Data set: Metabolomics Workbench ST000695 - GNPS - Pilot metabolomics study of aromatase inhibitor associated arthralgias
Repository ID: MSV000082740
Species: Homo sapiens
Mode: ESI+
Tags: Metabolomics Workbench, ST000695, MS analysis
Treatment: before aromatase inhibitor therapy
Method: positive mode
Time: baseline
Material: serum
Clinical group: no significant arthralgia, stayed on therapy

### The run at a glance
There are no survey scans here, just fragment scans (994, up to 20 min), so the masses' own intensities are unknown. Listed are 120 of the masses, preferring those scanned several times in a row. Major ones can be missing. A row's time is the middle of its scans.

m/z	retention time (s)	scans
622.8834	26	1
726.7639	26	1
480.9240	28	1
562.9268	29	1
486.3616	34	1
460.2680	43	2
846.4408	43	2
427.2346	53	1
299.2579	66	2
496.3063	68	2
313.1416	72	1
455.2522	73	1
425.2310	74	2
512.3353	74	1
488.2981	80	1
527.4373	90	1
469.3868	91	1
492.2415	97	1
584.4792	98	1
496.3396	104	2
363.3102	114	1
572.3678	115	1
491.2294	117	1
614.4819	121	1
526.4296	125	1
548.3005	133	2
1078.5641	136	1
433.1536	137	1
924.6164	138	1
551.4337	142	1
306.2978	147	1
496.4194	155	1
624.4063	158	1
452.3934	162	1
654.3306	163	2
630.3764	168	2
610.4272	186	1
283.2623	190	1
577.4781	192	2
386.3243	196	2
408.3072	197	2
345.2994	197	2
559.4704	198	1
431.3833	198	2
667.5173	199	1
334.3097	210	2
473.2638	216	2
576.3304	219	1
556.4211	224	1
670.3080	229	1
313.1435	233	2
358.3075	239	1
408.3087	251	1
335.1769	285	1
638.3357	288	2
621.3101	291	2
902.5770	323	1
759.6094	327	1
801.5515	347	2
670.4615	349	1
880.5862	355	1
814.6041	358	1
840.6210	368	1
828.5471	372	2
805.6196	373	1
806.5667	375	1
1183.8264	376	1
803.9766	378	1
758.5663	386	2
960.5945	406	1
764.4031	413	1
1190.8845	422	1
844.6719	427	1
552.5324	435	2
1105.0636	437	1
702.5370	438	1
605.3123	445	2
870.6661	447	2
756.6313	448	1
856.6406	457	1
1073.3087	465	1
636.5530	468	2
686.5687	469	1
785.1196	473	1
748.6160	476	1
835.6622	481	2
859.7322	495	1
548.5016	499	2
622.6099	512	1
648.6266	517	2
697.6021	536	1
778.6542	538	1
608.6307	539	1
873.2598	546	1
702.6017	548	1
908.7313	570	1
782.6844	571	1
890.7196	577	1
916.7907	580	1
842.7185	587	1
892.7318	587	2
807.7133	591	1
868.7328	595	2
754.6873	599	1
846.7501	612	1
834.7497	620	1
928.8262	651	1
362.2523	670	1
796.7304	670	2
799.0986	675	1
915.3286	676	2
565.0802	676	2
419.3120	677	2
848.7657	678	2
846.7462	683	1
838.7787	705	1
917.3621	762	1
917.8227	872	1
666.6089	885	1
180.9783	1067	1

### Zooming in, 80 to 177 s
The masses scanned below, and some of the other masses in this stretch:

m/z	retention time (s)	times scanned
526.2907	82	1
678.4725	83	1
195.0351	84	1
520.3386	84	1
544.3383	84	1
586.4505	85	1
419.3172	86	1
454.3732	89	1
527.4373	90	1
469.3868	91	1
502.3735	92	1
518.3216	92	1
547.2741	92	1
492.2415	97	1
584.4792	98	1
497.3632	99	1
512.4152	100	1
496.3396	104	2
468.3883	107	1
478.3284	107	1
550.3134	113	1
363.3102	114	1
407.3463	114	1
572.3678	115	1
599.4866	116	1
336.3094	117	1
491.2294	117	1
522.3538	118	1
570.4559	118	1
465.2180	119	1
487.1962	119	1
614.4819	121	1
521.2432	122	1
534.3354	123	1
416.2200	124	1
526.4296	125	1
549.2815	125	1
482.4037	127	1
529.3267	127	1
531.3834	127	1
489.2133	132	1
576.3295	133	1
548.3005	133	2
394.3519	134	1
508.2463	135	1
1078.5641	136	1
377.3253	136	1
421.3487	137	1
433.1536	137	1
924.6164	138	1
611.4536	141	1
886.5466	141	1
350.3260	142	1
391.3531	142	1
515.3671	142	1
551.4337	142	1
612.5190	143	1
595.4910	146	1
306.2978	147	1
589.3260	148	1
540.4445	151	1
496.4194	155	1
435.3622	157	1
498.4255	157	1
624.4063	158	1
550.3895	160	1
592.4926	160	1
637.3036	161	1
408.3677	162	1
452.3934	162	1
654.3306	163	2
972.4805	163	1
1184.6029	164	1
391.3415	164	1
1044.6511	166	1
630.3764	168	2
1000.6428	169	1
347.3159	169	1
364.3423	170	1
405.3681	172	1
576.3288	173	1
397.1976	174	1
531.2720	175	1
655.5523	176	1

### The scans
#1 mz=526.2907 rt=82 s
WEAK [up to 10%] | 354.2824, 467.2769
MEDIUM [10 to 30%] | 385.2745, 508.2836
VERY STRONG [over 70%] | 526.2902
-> LPE 22:6, C27H44NO7P, [M+H]+; lysophosphatidylethanolamine by its class-specific fragments.
Peak formulas, by exact mass:
- m/z 385.2745 C25H37O3+ (C2H8NO4P lost)
- m/z 508.2836 C27H43NO6P+ (H2O lost)
- m/z 526.2902 precursor

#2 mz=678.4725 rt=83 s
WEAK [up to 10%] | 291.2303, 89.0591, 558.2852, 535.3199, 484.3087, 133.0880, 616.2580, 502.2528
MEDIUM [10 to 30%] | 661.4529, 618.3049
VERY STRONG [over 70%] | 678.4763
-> [M+NH4]+ of C35H64O11; a weak lead is CCCCCCCCCc1ccc(OCCOCCOCCOCCOCCOCCOCCOCCOCCOCCO)cc1 or something close to it. Estimated probability 0.52.
Candidates for C35H64O11 [M+NH4]+, with the chance of each:
- CCCCCCCCCc1ccc(OCCOCCOCCOCCOCCOCCOCCOCCOCCOCCO)cc1, p=0.39
- CCCCCCC(C)(C)c1ccc(OCCOCCOCCOCCOCCOCCOCCOCCOCCOCCO)cc1, p=0.07
- CC(C)CCCCCCc1ccc(OCCOCCOCCOCCOCCOCCOCCOCCOCCOCCO)cc1, p=0.06
- CC(C)C(C)CC(C)(C)c1ccc(OCCOCCOCCOCCOCCOCCOCCOCCOCCOCCO)cc1, p=0.05
- CCC(C)CCC(CC)c1ccc(OCCOCCOCCOCCOCCOCCOCCOCCOCCOCCO)cc1, p=0.05
- not listed, p=0.38
Peak formulas, by exact mass:
- m/z 89.0591 C4H9O2+
- m/z 291.2303 C19H31O2+
- m/z 484.3087 C22H46NO10+ (C13H22O lost)
- m/z 661.4529 C35H65O11+ (NH3 lost)
- m/z 678.4763 precursor

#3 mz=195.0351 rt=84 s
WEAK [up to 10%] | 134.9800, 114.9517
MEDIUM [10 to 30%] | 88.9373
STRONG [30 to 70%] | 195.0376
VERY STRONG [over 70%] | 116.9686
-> Reads as inorganic or metal-containing ion. Estimated probability 0.80.

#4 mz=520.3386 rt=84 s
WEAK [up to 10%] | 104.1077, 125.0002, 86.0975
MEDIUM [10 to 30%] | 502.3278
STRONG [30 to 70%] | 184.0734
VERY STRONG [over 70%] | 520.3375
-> LPC 18:2, C26H50NO7P, [M+H]+; lysophosphatidylcholine by its class-specific fragments.
Peak formulas, by exact mass:
- m/z 86.0975 C5H12N+
- m/z 104.1077 C5H14NO+
- m/z 125.0002 C2H6O4P+
- m/z 184.0734 C5H15NO4P+
- m/z 502.3278 C26H49NO6P+ (H2O lost)
- m/z 520.3375 precursor

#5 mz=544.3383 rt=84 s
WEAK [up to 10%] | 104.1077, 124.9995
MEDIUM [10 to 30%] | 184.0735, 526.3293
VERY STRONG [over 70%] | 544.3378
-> [M+H]+ of LPC 20:4, C28H50NO7P (rule-based lipid annotation). The chain is known only by its carbons and double bonds.
Peak formulas, by exact mass:
- m/z 104.1077 C5H14NO+
- m/z 124.9995 C2H6O4P+
- m/z 184.0735 C5H15NO4P+
- m/z 526.3293 C28H49NO6P+ (H2O lost)
- m/z 544.3378 precursor

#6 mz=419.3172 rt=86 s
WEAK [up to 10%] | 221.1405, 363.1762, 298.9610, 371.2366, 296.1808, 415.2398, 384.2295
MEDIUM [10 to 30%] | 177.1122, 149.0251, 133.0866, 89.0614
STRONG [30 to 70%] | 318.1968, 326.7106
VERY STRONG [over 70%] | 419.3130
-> Low-mass fragments fit 133.0866 C6H13O3+. Commonly read as 133.0866 (polyethylene glycol unit), though other structures fit. No formula scored well. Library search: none.

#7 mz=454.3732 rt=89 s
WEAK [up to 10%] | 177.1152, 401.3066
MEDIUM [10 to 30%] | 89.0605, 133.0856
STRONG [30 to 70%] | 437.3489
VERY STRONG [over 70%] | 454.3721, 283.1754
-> [M+NH4]+ of C23H48O7; a weak lead is CCCCCCCCCCCOCCOCCOCCOCCOCCOCCO or something close to it. Estimated probability 0.50. Likely class: Organooxygen compounds.
Candidates for C23H48O7 [M+NH4]+, with the chance of each:
- CCCCCCCCCCCOCCOCCOCCOCCOCCOCCO, p=0.39
- CCCCCCCCCC(C)OCCOCCOCCOCCOCCOCCO (in silico), p=0.03
- not listed, p=0.58
Peak formulas, by exact mass:
- m/z 89.0605 C4H9O2+
- m/z 133.0856 C6H13O3+
- m/z 177.1152 C11H15NO+•
- m/z 283.1754 C12H27O7+ (C11H25N lost)
- m/z 437.3489 C23H49O7+ (NH3 lost)
- m/z 454.3721 precursor

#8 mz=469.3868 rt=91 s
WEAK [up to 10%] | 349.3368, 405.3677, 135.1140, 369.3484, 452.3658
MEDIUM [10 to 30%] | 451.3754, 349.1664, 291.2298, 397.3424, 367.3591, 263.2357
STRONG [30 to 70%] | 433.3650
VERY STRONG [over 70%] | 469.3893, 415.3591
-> Neutral losses: 3 H2O to 415.3591. Formula candidates: C28H53O5+, score 0.91. If right, neutral C28H52O5, [M+H]+. Under C28H53O5+: fragment formulas: 451.3754 C28H51O4+, 433.3650 C28H49O3+, 415.3591 C28H47O2+, 367.3591 C24H47O2+, 263.2357 C18H31O+. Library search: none.

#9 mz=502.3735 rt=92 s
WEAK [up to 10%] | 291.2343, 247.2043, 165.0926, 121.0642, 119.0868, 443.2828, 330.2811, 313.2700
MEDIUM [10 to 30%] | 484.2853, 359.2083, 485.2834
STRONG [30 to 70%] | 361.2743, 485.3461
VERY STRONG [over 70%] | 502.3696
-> Low-mass fragments fit 119.0868 C9H11+. No formula scored well. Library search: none.

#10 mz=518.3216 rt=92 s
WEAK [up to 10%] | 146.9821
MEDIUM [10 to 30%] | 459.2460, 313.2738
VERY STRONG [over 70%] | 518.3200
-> A weak lead: LPC 16:0, C24H50NO7P, [M+Na]+. Estimated probability 0.63.
Peak formulas, by exact mass:
- m/z 146.9821 C2H5NaO4P+
- m/z 313.2738 C19H37O3+
- m/z 459.2460 C21H41NaO7P+ (C3H9N lost)
- m/z 518.3200 precursor

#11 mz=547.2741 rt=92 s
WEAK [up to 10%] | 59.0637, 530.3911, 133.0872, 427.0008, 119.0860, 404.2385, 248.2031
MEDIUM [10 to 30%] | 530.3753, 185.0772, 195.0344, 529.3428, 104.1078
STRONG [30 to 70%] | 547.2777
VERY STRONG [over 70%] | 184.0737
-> Low-mass fragments fit 119.0860 C9H11+, 104.1078 C5H14NO+. No formula scored well. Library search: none.

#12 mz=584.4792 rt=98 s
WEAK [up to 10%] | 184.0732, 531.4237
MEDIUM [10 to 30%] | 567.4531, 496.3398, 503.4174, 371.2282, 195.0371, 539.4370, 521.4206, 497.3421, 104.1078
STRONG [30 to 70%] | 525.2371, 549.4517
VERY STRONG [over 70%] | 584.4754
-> Neutral losses: NH3 to 567.4531. Low-mass fragments fit 104.1078 C5H14NO+. Commonly read as 104.1078 (choline), though other structures fit. No formula scored well. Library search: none.

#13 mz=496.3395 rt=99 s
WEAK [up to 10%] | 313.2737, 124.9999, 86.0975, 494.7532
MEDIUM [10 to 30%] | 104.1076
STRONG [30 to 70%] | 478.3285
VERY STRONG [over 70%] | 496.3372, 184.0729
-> Level 3: LPC 16:0 | C24H50NO7P | [M+H]+.
Peak formulas, by exact mass:
- m/z 86.0975 C5H12N+
- m/z 104.1076 C5H14NO+
- m/z 124.9999 C2H6O4P+
- m/z 184.0729 C5H15NO4P+
- m/z 313.2737 C19H37O3+ (C5H14NO4P lost)
- m/z 478.3285 C24H49NO6P+ (H2O lost)
- m/z 496.3372 precursor

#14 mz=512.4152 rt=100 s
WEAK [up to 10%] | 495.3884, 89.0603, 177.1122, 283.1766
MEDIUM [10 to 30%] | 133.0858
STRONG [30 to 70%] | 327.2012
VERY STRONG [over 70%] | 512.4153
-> Ion C26H58NO8+, likely [M+NH4]+ of C26H54O8; structure open. Estimated probability 0.97. Likely class: Organooxygen compounds.
Candidates for C26H54O8 [M+NH4]+, with the chance of each:
- Dodecylheptaglycol, CCCCCCCCCCCCOCCOCCOCCOCCOCCOCCOCCO, p=0.18
- CCCCCCCCCCC(C)OCCOCCOCCOCCOCCOCCOCCO (in silico), p=0.07
- CCCCCCCC(CCCC)OCCOCCOCCOCCOCCOCCOCCO, p=0.06
- not listed, p=0.69
Peak formulas, by exact mass:
- m/z 89.0603 C4H9O2+
- m/z 133.0858 C6H13O3+
- m/z 177.1122 C8H17O4+
- m/z 283.1766 C12H27O7+
- m/z 327.2012 C14H31O8+ (C12H27N lost)
- m/z 495.3884 C26H55O8+ (NH3 lost)
- m/z 512.4153 precursor

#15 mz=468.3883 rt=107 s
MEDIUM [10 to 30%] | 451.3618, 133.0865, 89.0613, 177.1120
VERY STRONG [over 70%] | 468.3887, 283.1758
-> Ion C24H54NO7+, likely [M+NH4]+ of C24H50O7; structure open. Estimated probability 0.98. Likely class: Organooxygen compounds.
Candidates for C24H50O7 [M+NH4]+, with the chance of each:
- Hexaethylene glycol monododecyl ether, CCCCCCCCCCCCOCCOCCOCCOCCOCCOCCO, p=0.45
- CCCCCCCCCCC(C)OCCOCCOCCOCCOCCOCCO (in silico), p=0.04
- CCCCCCCC(CCCC)OCCOCCOCCOCCOCCOCCO, p=0.03
- not listed, p=0.48
Peak formulas, by exact mass:
- m/z 283.1758 C12H27O7+ (C12H27N lost)
- m/z 451.3618 C24H51O7+ (NH3 lost)
- m/z 468.3887 precursor

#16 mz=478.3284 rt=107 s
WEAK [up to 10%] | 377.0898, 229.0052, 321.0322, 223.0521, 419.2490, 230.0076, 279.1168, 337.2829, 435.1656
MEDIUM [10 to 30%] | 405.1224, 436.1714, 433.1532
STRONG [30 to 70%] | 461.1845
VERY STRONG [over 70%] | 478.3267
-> Tentative composition C24H49NO6P+. This ion alone may not settle the call.

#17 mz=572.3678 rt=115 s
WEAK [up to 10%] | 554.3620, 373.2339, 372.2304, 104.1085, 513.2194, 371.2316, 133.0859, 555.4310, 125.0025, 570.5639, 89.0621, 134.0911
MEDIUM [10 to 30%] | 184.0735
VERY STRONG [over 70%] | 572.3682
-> LPC 22:4, C30H54NO7P, [M+H]+; lysophosphatidylcholine by its class-specific fragments.
Peak formulas, by exact mass:
- m/z 184.0735 C5H15NO4P+
- m/z 372.2304 C19H35NO4P+
- m/z 373.2339 C16H38O7P+ (C14H17N lost)
- m/z 554.3620 C30H53NO6P+ (H2O lost)
- m/z 572.3682 precursor

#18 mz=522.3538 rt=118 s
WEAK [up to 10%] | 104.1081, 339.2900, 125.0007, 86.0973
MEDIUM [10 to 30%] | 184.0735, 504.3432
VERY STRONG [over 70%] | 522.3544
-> lysophosphatidylcholine; LPC 18:1; C26H52NO7P; [M+H]+.
Peak formulas, by exact mass:
- m/z 86.0973 C5H12N+
- m/z 104.1081 C5H14NO+
- m/z 125.0007 C2H6O4P+
- m/z 184.0735 C5H15NO4P+
- m/z 339.2900 C21H39O3+ (C5H14NO4P lost)
- m/z 504.3432 C26H51NO6P+ (H2O lost)
- m/z 522.3544 precursor

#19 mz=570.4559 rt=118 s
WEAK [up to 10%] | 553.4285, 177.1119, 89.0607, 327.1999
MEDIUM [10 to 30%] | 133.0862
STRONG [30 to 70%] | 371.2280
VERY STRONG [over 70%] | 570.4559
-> Ion C29H64NO9+, likely [M+NH4]+ of C29H60O9; structure open. Estimated probability 0.96. Likely class: Organooxygen compounds.
Candidates for C29H60O9 [M+NH4]+, with the chance of each:
- CCCCCCCCCCCC(C)OCCOCCOCCOCCOCCOCCOCCOCCO, p=0.23
- CCCCCCCCCCCCCOCCOCCOCCOCCOCCOCCOCCOCCO, p=0.06
- CCCCCCC(CCCCCC)OCCOCCOCCOCCOCCOCCOCCOCCO (in silico), p=0.03
- not listed, p=0.68
Peak formulas, by exact mass:
- m/z 89.0607 C4H9O2+
- m/z 133.0862 C6H13O3+
- m/z 177.1119 C8H17O4+
- m/z 327.1999 C14H31O8+
- m/z 371.2280 C16H35O9+ (C13H29N lost)
- m/z 553.4285 C29H61O9+ (NH3 lost)
- m/z 570.4559 precursor

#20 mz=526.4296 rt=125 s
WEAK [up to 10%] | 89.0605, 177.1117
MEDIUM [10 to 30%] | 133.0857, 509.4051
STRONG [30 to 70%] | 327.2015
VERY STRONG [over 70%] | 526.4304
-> Ion C27H60NO8+, likely [M+NH4]+ of C27H56O8; structure open. Estimated probability 0.92. Likely class: Organooxygen compounds.
Peak formulas, by exact mass:
- m/z 327.2015 C14H31O8+ (C13H29N lost)
- m/z 509.4051 C27H57O8+ (NH3 lost)
- m/z 526.4304 precursor

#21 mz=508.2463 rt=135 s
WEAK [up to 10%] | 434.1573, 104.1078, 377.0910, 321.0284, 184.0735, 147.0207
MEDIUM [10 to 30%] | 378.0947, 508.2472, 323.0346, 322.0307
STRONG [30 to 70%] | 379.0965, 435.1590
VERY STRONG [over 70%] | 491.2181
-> Tentative composition C23H42NO7P2+. The selected precursor is its M+2 isotope peak. Estimated probability 0.57.

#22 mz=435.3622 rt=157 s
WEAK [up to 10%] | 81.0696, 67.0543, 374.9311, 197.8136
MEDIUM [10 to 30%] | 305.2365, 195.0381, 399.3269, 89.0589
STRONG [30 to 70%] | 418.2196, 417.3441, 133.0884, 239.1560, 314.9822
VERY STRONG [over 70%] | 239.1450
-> Tentative composition C24H51O6+. This scan alone may not settle the call.

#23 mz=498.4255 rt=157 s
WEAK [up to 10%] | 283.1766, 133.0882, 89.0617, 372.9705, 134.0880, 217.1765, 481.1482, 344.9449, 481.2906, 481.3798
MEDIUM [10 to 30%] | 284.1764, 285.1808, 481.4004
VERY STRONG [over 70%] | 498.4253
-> Tentative composition C26H58NO7+. The selected precursor is its M+2 isotope peak.

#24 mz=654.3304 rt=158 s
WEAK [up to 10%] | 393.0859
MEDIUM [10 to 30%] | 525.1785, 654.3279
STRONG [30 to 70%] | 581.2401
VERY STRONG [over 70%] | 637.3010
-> Tentative composition C33H54NO8P2+.

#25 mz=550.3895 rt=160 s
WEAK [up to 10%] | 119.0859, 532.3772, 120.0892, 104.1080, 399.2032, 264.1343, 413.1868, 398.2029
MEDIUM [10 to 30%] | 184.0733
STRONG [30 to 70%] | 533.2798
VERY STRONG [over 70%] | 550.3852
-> Low-mass fragments fit 119.0859 C9H11+, 104.1080 C5H14NO+. No formula scored well. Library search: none.

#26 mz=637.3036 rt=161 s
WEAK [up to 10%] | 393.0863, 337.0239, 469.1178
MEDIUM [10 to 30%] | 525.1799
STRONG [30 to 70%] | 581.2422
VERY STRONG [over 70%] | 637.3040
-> Tentative composition C33H51O8P2+. This ion alone may not settle the call. Estimated probability 0.74.
Peak formulas, by exact mass:
- m/z 393.0863 C15H23O8P2+
- m/z 469.1178 C21H27O8P2+ (C12H24 lost)
- m/z 525.1799 C25H35O8P2+ (C8H16 lost)
- m/z 581.2422 C29H43O8P2+ (C4H8 lost)
- m/z 637.3040 precursor

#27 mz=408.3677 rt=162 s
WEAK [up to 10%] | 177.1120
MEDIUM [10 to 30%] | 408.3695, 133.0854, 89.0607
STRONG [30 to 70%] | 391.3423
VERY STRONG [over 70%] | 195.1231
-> [M+NH4]+ of C22H46O5; a weak lead is 2-[2-[2-(2-tetradecoxyethoxy)ethoxy]ethoxy]ethanol, CCCCCCCCCCCCCCOCCOCCOCCOCCO or something close to it. Estimated probability 0.51. Likely class: Organooxygen compounds.
Peak formulas, by exact mass:
- m/z 195.1231 C8H19O5+
- m/z 391.3423 C22H47O5+ (NH3 lost)
- m/z 408.3695 precursor

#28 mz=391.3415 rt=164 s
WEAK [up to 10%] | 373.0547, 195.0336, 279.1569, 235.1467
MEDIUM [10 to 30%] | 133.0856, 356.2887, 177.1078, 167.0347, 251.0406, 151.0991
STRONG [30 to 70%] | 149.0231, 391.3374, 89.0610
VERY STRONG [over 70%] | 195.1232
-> Comes out with scan 27, and the two masses fit one molecule, C22H46O5, as [M+NH4]+ there and [M+H]+ here. The ion is then C22H47O5+.

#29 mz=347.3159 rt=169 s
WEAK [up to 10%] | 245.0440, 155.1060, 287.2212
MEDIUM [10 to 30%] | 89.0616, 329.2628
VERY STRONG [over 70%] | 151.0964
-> Ion C20H43O4+, likely [M+H]+ of C20H42O4; structure open. This scan alone may not settle the call. Estimated probability 0.71.
Peak formulas, by exact mass:
- m/z 151.0964 C6H15O4+ (C14H28 lost)
- m/z 155.1060 C9H15O2+

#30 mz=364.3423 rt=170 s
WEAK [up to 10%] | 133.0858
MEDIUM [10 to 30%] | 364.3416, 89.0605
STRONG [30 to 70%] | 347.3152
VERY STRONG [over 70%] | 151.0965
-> Elutes with scan 29, and the two masses fit one molecule, C20H42O4, as [M+H]+ there and [M+NH4]+ here. [M+NH4]+ of C20H42O4; probably 2-[2-(2-tetradecoxyethoxy)ethoxy]ethanol, CCCCCCCCCCCCCCOCCOCCOCCO or a near isomer. Estimated probability 0.72. Likely class: Organooxygen compounds.
Peak formulas, by exact mass:
- m/z 151.0965 C6H15O4+
- m/z 347.3152 C20H43O4+ (NH3 lost)
- m/z 364.3416 precursor

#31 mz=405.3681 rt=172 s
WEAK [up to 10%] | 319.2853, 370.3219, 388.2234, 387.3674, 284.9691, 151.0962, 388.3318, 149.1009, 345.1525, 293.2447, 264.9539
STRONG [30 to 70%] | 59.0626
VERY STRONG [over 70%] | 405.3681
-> Tentative composition C22H49N2O4+. This ion alone may not settle the call.

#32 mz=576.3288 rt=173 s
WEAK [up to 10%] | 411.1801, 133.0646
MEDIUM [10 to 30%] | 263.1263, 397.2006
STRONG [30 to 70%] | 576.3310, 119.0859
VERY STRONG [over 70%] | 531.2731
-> Neutral losses: C2H7N to 531.2731. Low-mass fragments fit 119.0859 C9H11+. Formula candidates: C35H46NO6+, score 0.23; C28H51NO9P+, score 0.12. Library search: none.

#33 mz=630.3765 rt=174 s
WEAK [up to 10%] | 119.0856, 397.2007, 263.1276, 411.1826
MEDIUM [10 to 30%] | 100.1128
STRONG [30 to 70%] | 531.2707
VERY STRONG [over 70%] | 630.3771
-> Low-mass fragments fit 119.0856 C9H11+, 100.1128 C6H14N+. Formula candidates: C39H52NO6+, score 0.20. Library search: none.

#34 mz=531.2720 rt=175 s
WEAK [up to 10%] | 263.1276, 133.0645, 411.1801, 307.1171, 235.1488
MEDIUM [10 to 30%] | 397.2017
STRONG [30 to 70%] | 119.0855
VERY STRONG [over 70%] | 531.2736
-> Low-mass fragments fit 119.0855 C9H11+. Formula candidates: C33H39O6+, score 0.41; C30H43O6S+, score 0.10. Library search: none.

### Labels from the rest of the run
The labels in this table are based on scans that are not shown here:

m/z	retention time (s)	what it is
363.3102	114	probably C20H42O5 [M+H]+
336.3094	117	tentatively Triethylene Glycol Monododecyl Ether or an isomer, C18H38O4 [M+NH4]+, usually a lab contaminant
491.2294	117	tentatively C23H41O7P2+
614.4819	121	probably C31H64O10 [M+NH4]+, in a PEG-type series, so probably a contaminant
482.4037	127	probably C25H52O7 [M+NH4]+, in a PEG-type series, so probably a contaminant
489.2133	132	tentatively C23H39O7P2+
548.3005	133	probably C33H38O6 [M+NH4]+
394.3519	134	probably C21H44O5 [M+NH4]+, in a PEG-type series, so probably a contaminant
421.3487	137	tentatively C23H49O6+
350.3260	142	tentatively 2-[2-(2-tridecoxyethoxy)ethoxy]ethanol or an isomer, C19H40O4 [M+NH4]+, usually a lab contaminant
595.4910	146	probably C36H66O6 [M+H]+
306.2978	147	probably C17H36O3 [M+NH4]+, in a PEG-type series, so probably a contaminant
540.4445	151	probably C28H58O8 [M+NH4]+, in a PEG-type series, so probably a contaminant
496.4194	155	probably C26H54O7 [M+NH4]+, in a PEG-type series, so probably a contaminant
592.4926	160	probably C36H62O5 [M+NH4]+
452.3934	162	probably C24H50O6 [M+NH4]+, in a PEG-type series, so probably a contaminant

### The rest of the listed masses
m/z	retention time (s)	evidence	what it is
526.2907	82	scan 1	LPE 22:6, C27H44NO7P [M+H]+
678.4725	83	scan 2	tentatively CCCCCCCCCc1ccc(OCCOCCOCCOCCOCCOCCOCCOCCOCCOCCO)cc1 or an isomer, C35H64O11 [M+NH4]+, usually a lab contaminant
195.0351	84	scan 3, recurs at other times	probably an inorganic or metal-containing ion (perhaps background, or a peak's tail)
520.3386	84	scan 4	LPC 18:2, C26H50NO7P [M+H]+
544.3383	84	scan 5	LPC 20:4, C28H50NO7P [M+H]+
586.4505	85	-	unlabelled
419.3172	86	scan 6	unlabelled
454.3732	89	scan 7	tentatively CCCCCCCCCCCOCCOCCOCCOCCOCCOCCO or an isomer, C23H48O7 [M+NH4]+, usually a lab contaminant
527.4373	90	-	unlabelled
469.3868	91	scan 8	unlabelled
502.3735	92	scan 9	unlabelled
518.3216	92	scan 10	tentatively LPC 16:0, C24H50NO7P [M+Na]+
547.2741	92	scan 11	unlabelled
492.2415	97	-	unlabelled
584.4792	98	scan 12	unlabelled
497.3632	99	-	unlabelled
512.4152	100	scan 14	probably C26H54O8 [M+NH4]+, in a PEG-type series, so probably a contaminant
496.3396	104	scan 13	LPC 16:0, C24H50NO7P [M+H]+
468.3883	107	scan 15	probably C24H50O7 [M+NH4]+, in a PEG-type series, so probably a contaminant
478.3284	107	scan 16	tentatively C24H49NO6P+
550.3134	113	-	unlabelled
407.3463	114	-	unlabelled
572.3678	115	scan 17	LPC 22:4, C30H54NO7P [M+H]+
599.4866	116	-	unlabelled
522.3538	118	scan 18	LPC 18:1, C26H52NO7P [M+H]+
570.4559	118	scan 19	probably C29H60O9 [M+NH4]+, in a PEG-type series, so probably a contaminant
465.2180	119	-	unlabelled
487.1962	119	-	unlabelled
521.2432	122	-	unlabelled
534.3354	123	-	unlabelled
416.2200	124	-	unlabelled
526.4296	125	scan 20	probably C27H56O8 [M+NH4]+, in a PEG-type series, so probably a contaminant
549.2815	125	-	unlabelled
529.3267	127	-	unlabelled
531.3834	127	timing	probably [M+Na]+ of the molecule that gives 526.4296 (C27H56O8), in a PEG-type series, so probably a contaminant
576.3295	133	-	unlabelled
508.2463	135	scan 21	perhaps an isotope peak of C23H42NO7P2+
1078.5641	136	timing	probably [2M+NH4]+ of the molecule that gives 548.3005 (C33H38O6)
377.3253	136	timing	probably [M+H]+ of the molecule that gives 394.3519 (C21H44O5), in a PEG-type series, so probably a contaminant
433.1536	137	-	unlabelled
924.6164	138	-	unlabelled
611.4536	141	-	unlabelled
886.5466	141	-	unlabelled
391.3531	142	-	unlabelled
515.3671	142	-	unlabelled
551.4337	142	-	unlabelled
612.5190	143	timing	probably [M+NH4]+ of the molecule that gives 595.4910 (C36H66O6)
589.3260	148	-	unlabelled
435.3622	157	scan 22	tentatively C24H51O6+
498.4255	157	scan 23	perhaps an isotope peak of C26H58NO7+
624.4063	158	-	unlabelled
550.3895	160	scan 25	unlabelled
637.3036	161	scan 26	tentatively C33H51O8P2+
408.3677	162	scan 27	tentatively 2-[2-[2-(2-tetradecoxyethoxy)ethoxy]ethoxy]ethanol or an isomer, C22H46O5 [M+NH4]+, usually a lab contaminant
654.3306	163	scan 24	tentatively C33H54NO8P2+
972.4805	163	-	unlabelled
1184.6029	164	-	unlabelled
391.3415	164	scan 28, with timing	probably [M+H]+ of the molecule that gives 408.3677 (C22H46O5), usually a lab contaminant
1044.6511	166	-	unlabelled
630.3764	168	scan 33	unlabelled
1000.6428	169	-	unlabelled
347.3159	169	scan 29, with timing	probably [M+H]+ of the molecule that gives 364.3423 (likely 2-[2-(2-tetradecoxyethoxy)ethoxy]ethanol or an isomer), usually a lab contaminant
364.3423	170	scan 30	likely 2-[2-(2-tetradecoxyethoxy)ethoxy]ethanol or an isomer, C20H42O4 [M+NH4]+, usually a lab contaminant
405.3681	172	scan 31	tentatively C22H49N2O4+
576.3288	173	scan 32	unlabelled
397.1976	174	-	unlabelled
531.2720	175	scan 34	unlabelled
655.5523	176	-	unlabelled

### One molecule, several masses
- At 125 s, 2 masses probably come from one molecule, C27H56O8, in a PEG-type series, so probably a contaminant: 526.4296 [M+NH4]+ and 531.3834 [M+Na]+.
- At 133 s, 2 masses probably come from one molecule, C33H38O6: 548.3005 [M+NH4]+ and 1078.5641 [2M+NH4]+.
- At 134 s, 2 masses probably come from one molecule, C21H44O5, in a PEG-type series, so probably a contaminant: 394.3519 [M+NH4]+ and 377.3253 [M+H]+.
- At 146 s, 2 masses probably come from one molecule, C36H66O6: 595.4910 [M+H]+ and 612.5190 [M+NH4]+.
- At 162 s, 2 masses probably come from one molecule, tentatively 2-[2-[2-(2-tetradecoxyethoxy)ethoxy]ethoxy]ethanol or an isomer (C22H46O5), usually a lab contaminant: 408.3677 [M+NH4]+ and 391.3415 [M+H]+.
- At 170 s, 2 masses probably come from one molecule, likely 2-[2-(2-tetradecoxyethoxy)ethoxy]ethanol or an isomer (C20H42O4), usually a lab contaminant: 364.3423 [M+NH4]+ and 347.3159 [M+H]+.